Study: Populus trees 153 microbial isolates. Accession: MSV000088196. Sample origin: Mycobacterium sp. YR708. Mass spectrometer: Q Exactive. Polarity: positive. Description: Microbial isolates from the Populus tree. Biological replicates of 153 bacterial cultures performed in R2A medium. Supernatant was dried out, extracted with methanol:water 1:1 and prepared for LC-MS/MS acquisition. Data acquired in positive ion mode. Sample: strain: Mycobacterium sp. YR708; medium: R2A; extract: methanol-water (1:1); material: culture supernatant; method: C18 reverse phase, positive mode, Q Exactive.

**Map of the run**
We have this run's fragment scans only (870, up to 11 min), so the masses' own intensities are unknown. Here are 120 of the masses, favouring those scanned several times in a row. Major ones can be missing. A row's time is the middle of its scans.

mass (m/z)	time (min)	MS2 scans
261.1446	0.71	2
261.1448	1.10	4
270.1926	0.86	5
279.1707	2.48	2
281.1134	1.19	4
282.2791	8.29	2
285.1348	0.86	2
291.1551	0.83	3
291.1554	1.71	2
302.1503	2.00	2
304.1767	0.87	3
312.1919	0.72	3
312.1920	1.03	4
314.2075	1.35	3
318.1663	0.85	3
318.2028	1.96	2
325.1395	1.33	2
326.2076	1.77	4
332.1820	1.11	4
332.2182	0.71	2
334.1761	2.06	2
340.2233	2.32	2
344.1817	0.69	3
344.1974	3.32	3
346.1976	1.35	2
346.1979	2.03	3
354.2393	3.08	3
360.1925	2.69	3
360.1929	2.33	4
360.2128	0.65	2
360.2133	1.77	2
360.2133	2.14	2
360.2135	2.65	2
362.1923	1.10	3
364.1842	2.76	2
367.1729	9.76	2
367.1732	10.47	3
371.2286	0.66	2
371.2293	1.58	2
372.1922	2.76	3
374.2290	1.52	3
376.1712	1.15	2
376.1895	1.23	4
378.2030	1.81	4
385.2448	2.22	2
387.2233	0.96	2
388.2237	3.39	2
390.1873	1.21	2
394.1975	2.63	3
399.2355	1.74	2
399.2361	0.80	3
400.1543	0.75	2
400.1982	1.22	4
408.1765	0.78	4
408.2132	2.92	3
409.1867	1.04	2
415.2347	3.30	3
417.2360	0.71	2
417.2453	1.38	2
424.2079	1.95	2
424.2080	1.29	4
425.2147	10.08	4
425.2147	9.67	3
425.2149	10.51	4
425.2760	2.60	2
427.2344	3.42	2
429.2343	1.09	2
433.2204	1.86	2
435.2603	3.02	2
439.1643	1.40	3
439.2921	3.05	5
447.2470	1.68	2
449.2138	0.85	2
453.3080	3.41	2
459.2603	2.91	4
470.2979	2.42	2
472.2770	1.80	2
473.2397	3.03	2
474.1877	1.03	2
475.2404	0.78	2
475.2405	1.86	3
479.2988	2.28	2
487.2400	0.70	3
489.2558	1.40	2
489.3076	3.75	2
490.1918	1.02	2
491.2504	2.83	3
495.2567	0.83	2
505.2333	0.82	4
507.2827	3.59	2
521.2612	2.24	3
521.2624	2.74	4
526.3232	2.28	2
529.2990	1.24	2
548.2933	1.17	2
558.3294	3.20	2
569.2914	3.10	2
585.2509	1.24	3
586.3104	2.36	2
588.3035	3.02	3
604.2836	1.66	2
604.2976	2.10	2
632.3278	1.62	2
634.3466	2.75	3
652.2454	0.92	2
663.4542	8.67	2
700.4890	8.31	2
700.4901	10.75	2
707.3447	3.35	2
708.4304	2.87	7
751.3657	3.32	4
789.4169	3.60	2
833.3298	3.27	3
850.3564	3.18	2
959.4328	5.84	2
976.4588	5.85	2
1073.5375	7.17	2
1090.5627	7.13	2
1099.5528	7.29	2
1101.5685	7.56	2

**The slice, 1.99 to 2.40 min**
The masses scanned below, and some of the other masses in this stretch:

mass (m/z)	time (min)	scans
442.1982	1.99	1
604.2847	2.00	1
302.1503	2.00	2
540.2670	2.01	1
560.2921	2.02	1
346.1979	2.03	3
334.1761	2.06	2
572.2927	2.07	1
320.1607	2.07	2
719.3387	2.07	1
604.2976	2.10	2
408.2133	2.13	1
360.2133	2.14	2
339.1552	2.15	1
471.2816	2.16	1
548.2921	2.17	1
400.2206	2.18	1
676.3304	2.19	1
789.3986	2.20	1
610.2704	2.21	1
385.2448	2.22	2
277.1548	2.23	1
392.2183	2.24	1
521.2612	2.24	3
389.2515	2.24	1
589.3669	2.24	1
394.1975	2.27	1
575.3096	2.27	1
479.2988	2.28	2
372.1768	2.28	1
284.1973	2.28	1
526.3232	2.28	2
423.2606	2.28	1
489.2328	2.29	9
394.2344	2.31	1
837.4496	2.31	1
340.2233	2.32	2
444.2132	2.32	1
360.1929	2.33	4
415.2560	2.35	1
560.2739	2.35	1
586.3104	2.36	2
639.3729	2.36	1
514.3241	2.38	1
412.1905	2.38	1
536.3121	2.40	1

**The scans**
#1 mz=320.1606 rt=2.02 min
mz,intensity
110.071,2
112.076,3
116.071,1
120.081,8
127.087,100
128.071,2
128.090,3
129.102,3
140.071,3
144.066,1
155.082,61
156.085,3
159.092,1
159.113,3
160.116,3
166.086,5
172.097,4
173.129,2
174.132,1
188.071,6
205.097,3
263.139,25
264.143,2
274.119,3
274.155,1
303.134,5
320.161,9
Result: Likely Gly-Pro-Phe, NCC(=O)N1CCCC1C(=O)NC(Cc1ccccc1)C(=O)O or a close isomer (C16H21N3O4, [M+H]+). (p = 0.74) Likely class: Polypeptides.

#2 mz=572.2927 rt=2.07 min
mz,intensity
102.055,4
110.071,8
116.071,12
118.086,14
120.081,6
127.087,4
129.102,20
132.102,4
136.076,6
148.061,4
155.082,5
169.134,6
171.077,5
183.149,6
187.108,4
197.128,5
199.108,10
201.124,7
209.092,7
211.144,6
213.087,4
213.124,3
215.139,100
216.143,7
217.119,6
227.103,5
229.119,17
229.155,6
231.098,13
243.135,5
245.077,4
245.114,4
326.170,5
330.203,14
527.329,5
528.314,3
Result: Likely formula C25H41N5O10 ([M+H]+, ion C25H42N5O10+). This scan alone may not settle the call. (p = 0.83)

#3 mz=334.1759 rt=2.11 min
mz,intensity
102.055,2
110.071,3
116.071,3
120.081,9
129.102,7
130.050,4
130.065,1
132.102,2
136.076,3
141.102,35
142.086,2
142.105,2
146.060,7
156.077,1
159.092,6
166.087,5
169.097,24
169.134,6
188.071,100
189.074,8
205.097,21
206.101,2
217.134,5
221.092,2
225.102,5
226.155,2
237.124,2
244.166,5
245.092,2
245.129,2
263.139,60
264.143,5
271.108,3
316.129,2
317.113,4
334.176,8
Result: Likely formula C17H23N3O4 ([M+H]+, ion C17H24N3O4+). This scan alone may not settle the call. (p = 0.84)

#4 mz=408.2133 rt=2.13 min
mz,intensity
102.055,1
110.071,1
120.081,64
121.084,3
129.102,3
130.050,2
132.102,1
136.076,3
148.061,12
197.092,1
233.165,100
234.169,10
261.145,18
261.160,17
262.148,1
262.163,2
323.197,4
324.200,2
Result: Tentatively Phe-Leu-Glu, CC(C)CC(NC(=O)C(N)Cc1ccccc1)C(=O)NC(CCC(=O)O)C(=O)O or a related isomer (C20H29N3O6, [M+H]+). (p = 0.53). Likely class: Polypeptides.
Chance of each structure for C20H29N3O6 [M+H]+:
Phe-Leu-Glu, CC(C)CC(NC(=O)C(N)Cc1ccccc1)C(=O)NC(CCC(=O)O)C(=O)O (16%)
Phe-Ile-Glu, CCC(C)C(NC(=O)C(N)Cc1ccccc1)C(=O)NC(CCC(=O)O)C(=O)O (11%)
Ile-Phe-Glu, CCC(C)C(N)C(=O)NC(Cc1ccccc1)C(=O)NC(CCC(=O)O)C(=O)O (3%)
something else (70%)

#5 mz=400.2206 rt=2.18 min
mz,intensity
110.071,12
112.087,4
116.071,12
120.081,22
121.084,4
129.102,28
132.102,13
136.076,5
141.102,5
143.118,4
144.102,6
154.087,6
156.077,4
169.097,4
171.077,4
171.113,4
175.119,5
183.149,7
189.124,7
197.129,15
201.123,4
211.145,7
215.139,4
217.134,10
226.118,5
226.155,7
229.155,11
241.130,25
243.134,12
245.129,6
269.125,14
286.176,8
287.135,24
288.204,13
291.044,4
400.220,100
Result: Small ions: 154.087 C8H12NO2+, 144.102 C7H14NO2+, 132.102 C6H14NO2+, 116.071 C5H10NO2+, 110.071 C5H8N3+. Often a marker: 110.071 (histidine immonium); isomers are possible.

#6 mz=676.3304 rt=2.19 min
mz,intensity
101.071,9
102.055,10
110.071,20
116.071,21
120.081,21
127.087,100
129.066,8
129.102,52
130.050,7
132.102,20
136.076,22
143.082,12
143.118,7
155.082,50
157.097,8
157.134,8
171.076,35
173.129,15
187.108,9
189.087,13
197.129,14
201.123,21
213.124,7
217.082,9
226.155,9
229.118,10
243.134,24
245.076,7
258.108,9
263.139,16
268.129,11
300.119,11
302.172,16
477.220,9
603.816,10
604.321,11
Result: Small ions: 171.076 C7H11N2O3+, 155.082 C7H11N2O2+, 136.076 C8H10NO+, 127.087 C6H11N2O+, 116.071 C5H10NO2+. Often a marker: 136.076 (tyrosine immonium); isomers are possible.

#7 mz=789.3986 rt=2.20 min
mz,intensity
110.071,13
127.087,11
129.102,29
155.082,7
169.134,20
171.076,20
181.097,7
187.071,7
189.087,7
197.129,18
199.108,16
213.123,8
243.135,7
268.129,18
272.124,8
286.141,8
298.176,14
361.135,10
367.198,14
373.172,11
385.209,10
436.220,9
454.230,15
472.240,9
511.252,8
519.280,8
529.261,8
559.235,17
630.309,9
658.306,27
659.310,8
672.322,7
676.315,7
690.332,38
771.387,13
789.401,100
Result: Best ion formula, uncertain: C33H57N8O14+. (p = 0.66)

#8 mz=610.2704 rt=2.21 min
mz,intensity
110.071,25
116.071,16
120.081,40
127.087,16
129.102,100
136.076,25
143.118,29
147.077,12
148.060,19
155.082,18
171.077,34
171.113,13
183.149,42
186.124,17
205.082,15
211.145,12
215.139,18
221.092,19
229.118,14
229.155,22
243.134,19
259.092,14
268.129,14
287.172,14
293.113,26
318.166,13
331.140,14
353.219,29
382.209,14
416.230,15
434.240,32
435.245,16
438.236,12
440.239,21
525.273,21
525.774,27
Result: Likely formula C27H39N5O11 ([M+H]+, ion C27H40N5O11+). (p = 0.84)

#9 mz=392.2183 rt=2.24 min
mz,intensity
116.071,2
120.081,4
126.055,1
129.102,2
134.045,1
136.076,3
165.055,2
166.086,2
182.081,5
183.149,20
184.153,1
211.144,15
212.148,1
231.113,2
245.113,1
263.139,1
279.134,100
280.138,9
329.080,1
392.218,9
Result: Tentatively Ile-Pro-Tyr, CCC(C)C(N)C(=O)N1CCCC1C(=O)NC(Cc1ccc(O)cc1)C(=O)O or a related isomer (C20H29N3O5, [M+H]+). (p = 0.52).
Chance of each structure for C20H29N3O5 [M+H]+:
Ile-Pro-Tyr, CCC(C)C(N)C(=O)N1CCCC1C(=O)NC(Cc1ccc(O)cc1)C(=O)O (16%)
Leu-Pro-Tyr, CC(C)CC(N)C(=O)N1CCCC1C(=O)NC(Cc1ccc(O)cc1)C(=O)O (11%)
something else (73%)

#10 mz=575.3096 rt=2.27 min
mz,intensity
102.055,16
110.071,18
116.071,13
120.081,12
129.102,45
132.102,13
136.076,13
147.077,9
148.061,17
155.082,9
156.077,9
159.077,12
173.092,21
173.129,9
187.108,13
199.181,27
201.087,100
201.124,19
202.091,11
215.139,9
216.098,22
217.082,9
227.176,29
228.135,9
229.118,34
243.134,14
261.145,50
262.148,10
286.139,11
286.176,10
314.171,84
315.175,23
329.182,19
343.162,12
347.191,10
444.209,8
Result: Small ions: 173.092 C7H13N2O3+, 148.061 C5H10NO4+, 116.071 C5H10NO2+, 110.071 C5H8N3+, 102.055 C4H8NO2+. Often a marker: 110.071 (histidine immonium); isomers are possible.

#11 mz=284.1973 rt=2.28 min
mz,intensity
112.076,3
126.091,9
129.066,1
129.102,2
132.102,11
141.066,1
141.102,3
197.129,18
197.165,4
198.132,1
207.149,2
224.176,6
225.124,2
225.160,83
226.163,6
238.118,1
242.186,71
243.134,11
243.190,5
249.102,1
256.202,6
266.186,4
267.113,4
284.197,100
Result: Composition C14H26N3O3+; not identified further. This scan alone may not settle the call. (p = 0.91).
Chance of each structure for C14H25N3O3 [M+H]+:
CC(=O)NCCCCC1NC(=O)C(CC(C)C)NC1=O (in silico) (11%)
something else (89%)

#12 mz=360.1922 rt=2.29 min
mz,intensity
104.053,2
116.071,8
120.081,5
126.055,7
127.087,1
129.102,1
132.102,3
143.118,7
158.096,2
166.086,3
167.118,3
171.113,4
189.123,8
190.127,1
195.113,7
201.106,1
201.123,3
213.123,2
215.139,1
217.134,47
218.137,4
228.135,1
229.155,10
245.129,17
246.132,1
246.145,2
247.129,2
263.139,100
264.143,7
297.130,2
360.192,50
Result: Tentatively Pro-Pro-Phe, O=C(O)C(Cc1ccccc1)NC(=O)C1CCCN1C(=O)C1CCCN1 or a related isomer (C19H25N3O4, [M+H]+). (p = 0.54) Likely class: Polypeptides.

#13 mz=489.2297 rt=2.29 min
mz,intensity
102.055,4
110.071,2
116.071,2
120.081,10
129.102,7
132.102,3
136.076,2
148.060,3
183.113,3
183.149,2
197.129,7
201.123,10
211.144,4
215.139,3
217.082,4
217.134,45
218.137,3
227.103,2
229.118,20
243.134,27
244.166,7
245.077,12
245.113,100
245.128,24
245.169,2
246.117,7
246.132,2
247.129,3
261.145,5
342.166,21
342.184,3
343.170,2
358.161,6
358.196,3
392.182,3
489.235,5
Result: Unknown.

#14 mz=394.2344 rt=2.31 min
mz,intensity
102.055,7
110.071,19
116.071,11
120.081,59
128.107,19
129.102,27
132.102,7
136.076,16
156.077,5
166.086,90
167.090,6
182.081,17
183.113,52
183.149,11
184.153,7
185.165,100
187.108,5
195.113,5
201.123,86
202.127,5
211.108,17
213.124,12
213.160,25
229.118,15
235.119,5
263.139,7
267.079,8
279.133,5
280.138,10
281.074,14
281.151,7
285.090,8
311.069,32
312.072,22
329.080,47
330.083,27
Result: Tentatively Val-Leu-Tyr, CC(C)CC(NC(=O)C(N)C(C)C)C(=O)NC(Cc1ccc(O)cc1)C(=O)O or a related isomer (C20H31N3O5, [M+H]+). (p = 0.51)

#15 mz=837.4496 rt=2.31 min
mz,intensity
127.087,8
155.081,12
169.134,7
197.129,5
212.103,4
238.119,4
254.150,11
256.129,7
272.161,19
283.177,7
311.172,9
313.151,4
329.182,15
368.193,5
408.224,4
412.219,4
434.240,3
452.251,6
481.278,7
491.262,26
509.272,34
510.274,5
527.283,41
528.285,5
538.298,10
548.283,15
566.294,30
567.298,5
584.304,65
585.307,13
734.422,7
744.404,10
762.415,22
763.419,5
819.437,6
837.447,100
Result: Best ion formula, uncertain: C42H61N8O10+. This ion alone may not settle the call. (p = 0.53)

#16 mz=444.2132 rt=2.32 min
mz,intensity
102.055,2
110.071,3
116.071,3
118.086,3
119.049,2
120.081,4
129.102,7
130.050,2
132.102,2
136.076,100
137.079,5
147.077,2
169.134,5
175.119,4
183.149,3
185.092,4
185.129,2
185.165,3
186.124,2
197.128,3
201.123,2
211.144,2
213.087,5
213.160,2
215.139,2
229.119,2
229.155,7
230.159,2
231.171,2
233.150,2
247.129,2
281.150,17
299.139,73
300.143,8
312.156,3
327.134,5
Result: Tentatively Tyr-Tyr-Val, CC(C)C(NC(=O)C(Cc1ccc(O)cc1)NC(=O)C(N)Cc1ccc(O)cc1)C(=O)O or a related isomer (C23H29N3O6, [M+H]+). (p = 0.55)

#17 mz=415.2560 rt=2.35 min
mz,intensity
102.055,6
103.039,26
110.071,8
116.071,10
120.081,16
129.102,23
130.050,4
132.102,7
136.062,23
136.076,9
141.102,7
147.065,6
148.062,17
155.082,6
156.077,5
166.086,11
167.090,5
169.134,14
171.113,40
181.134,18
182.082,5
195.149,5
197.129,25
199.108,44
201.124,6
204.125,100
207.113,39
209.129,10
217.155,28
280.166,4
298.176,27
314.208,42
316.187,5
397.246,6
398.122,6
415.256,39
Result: Likely formula C19H34N4O6 ([M+H]+, ion C19H35N4O6+). (p = 0.96)

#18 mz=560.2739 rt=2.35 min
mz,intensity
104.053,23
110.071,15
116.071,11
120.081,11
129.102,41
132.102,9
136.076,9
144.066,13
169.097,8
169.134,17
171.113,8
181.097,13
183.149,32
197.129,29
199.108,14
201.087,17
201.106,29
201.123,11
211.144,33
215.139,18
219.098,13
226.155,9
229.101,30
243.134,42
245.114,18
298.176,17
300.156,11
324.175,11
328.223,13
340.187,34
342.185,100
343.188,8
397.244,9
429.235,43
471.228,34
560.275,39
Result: Likely formula C24H41N5O8S ([M+H]+, ion C24H42N5O8S+). (p = 0.89)

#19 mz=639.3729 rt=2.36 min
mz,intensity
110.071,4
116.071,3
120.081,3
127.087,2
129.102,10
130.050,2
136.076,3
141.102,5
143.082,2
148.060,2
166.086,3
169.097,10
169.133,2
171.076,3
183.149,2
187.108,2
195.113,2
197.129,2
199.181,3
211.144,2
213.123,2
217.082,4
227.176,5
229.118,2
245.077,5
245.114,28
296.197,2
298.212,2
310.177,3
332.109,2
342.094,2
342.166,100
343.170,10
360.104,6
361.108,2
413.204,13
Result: Likely formula C30H50N6O9 ([M+H]+, ion C30H51N6O9+). (p = 0.86)

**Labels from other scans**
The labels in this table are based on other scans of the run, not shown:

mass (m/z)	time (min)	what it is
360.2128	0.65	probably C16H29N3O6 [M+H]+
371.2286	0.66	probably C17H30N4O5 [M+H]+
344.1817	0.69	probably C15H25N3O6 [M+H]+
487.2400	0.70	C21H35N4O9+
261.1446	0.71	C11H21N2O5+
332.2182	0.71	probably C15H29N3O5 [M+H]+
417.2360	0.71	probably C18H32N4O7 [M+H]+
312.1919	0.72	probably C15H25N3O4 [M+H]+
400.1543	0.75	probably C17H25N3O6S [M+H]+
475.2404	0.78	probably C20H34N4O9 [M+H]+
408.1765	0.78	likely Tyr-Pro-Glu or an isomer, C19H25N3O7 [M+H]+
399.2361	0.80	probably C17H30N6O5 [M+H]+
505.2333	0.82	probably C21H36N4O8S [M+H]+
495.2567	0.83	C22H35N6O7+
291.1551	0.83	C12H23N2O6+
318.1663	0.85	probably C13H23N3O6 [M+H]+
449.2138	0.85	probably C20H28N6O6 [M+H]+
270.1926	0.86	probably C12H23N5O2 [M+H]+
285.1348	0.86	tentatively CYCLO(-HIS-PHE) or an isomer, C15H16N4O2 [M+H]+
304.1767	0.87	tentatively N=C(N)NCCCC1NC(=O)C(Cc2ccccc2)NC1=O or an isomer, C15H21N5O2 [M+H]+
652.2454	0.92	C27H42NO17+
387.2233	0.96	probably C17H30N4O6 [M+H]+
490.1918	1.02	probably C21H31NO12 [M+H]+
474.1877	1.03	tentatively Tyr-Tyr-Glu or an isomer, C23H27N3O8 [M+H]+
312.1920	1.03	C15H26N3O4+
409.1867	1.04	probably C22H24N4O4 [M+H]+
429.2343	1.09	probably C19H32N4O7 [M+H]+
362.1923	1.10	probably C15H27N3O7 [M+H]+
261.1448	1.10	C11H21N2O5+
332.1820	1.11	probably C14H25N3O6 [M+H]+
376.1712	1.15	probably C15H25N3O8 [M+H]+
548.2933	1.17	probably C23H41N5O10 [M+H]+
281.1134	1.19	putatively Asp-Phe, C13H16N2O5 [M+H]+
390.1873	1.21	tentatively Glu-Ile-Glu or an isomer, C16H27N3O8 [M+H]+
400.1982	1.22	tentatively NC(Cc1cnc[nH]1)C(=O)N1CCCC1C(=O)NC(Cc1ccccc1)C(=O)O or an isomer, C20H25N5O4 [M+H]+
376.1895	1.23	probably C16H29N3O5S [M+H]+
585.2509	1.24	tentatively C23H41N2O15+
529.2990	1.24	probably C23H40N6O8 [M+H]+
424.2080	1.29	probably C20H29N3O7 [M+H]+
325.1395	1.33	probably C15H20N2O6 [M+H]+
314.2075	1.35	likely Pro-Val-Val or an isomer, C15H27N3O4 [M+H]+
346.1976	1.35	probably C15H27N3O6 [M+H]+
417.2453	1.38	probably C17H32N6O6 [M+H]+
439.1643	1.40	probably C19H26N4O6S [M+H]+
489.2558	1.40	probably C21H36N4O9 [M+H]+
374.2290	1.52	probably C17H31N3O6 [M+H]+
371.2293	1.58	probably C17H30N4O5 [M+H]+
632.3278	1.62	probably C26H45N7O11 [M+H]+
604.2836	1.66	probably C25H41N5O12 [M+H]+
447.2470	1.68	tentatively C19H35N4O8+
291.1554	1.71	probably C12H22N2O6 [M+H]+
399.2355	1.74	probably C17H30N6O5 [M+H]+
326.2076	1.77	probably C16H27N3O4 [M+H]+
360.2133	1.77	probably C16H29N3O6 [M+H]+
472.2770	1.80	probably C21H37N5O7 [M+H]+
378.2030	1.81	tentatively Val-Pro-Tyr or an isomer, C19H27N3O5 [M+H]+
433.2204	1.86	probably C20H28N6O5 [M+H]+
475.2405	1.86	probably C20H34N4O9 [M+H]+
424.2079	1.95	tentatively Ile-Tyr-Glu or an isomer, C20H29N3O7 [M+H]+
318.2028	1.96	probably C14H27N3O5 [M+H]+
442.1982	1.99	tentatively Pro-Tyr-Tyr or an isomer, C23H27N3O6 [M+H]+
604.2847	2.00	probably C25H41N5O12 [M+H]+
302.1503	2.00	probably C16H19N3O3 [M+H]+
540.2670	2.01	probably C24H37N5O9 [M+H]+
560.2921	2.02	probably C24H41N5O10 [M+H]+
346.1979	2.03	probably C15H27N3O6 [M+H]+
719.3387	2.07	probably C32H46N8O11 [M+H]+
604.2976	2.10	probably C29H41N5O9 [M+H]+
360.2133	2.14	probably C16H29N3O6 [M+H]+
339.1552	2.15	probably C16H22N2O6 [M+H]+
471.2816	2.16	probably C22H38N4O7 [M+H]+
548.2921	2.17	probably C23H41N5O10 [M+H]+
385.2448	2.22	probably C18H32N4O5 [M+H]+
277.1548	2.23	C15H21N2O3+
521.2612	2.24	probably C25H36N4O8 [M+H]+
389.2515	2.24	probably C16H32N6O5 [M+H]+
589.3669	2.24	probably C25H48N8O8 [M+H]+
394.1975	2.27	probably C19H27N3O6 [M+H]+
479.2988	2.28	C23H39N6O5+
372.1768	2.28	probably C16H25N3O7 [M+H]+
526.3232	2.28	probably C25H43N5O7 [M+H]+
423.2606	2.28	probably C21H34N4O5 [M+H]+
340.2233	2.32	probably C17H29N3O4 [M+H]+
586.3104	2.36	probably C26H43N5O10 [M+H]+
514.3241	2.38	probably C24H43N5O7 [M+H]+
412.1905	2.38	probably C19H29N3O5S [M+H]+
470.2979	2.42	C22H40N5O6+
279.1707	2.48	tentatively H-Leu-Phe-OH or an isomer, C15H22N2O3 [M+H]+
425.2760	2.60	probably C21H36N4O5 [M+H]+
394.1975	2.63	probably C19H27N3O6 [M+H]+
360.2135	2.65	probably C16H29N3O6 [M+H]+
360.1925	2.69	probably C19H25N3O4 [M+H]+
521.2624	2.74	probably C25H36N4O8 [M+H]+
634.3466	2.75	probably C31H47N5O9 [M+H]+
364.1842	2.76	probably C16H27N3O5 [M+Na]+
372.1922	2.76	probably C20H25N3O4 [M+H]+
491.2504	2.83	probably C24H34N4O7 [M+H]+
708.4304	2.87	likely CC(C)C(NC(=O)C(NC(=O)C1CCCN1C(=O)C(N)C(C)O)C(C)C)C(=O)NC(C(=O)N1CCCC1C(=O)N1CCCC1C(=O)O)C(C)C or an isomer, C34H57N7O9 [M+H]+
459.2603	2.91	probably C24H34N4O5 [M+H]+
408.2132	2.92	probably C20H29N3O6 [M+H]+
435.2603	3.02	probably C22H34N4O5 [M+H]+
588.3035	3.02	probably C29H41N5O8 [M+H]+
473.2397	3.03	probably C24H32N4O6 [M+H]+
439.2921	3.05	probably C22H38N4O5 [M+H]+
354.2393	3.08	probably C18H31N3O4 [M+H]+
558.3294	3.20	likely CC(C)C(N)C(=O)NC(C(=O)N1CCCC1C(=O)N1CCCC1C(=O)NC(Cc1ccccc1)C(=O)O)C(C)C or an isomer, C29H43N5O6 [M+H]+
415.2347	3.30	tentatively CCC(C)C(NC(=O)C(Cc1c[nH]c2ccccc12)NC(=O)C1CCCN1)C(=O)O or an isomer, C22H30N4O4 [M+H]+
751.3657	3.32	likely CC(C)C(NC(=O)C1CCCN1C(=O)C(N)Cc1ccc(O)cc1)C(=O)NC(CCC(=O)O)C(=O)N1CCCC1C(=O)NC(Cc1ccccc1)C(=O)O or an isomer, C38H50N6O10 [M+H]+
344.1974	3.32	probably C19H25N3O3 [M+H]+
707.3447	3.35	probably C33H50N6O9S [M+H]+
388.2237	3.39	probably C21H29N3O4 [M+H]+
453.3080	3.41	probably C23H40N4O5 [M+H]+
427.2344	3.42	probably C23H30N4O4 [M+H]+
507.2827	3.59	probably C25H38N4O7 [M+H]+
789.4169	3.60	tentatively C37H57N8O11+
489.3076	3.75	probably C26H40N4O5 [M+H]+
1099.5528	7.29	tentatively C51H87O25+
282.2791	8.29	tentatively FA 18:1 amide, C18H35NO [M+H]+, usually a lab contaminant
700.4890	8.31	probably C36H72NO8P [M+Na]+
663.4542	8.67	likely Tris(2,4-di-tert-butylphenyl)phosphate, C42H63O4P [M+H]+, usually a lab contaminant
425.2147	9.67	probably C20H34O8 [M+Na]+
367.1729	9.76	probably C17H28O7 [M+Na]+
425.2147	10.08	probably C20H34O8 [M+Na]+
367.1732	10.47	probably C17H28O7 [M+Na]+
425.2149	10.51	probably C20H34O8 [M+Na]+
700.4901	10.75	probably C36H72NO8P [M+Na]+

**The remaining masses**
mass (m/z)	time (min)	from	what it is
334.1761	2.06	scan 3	probably C17H23N3O4 [M+H]+
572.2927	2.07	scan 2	probably C25H41N5O10 [M+H]+
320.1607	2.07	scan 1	likely Gly-Pro-Phe or an isomer, C16H21N3O4 [M+H]+
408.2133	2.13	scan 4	tentatively Phe-Leu-Glu or an isomer, C20H29N3O6 [M+H]+
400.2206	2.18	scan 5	not assigned
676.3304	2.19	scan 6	not assigned
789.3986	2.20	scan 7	tentatively C33H57N8O14+
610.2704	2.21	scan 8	probably C27H39N5O11 [M+H]+
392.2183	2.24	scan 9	tentatively Ile-Pro-Tyr or an isomer, C20H29N3O5 [M+H]+
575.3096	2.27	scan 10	not assigned
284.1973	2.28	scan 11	probably C14H26N3O3+
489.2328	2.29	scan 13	not assigned
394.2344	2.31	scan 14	tentatively Val-Leu-Tyr or an isomer, C20H31N3O5 [M+H]+
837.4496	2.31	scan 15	tentatively C42H61N8O10+
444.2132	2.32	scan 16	tentatively Tyr-Tyr-Val or an isomer, C23H29N3O6 [M+H]+
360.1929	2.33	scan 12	tentatively Pro-Pro-Phe or an isomer, C19H25N3O4 [M+H]+
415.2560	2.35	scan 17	probably C19H34N4O6 [M+H]+
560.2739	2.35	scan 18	probably C24H41N5O8S [M+H]+
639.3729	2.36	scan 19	probably C30H50N6O9 [M+H]+
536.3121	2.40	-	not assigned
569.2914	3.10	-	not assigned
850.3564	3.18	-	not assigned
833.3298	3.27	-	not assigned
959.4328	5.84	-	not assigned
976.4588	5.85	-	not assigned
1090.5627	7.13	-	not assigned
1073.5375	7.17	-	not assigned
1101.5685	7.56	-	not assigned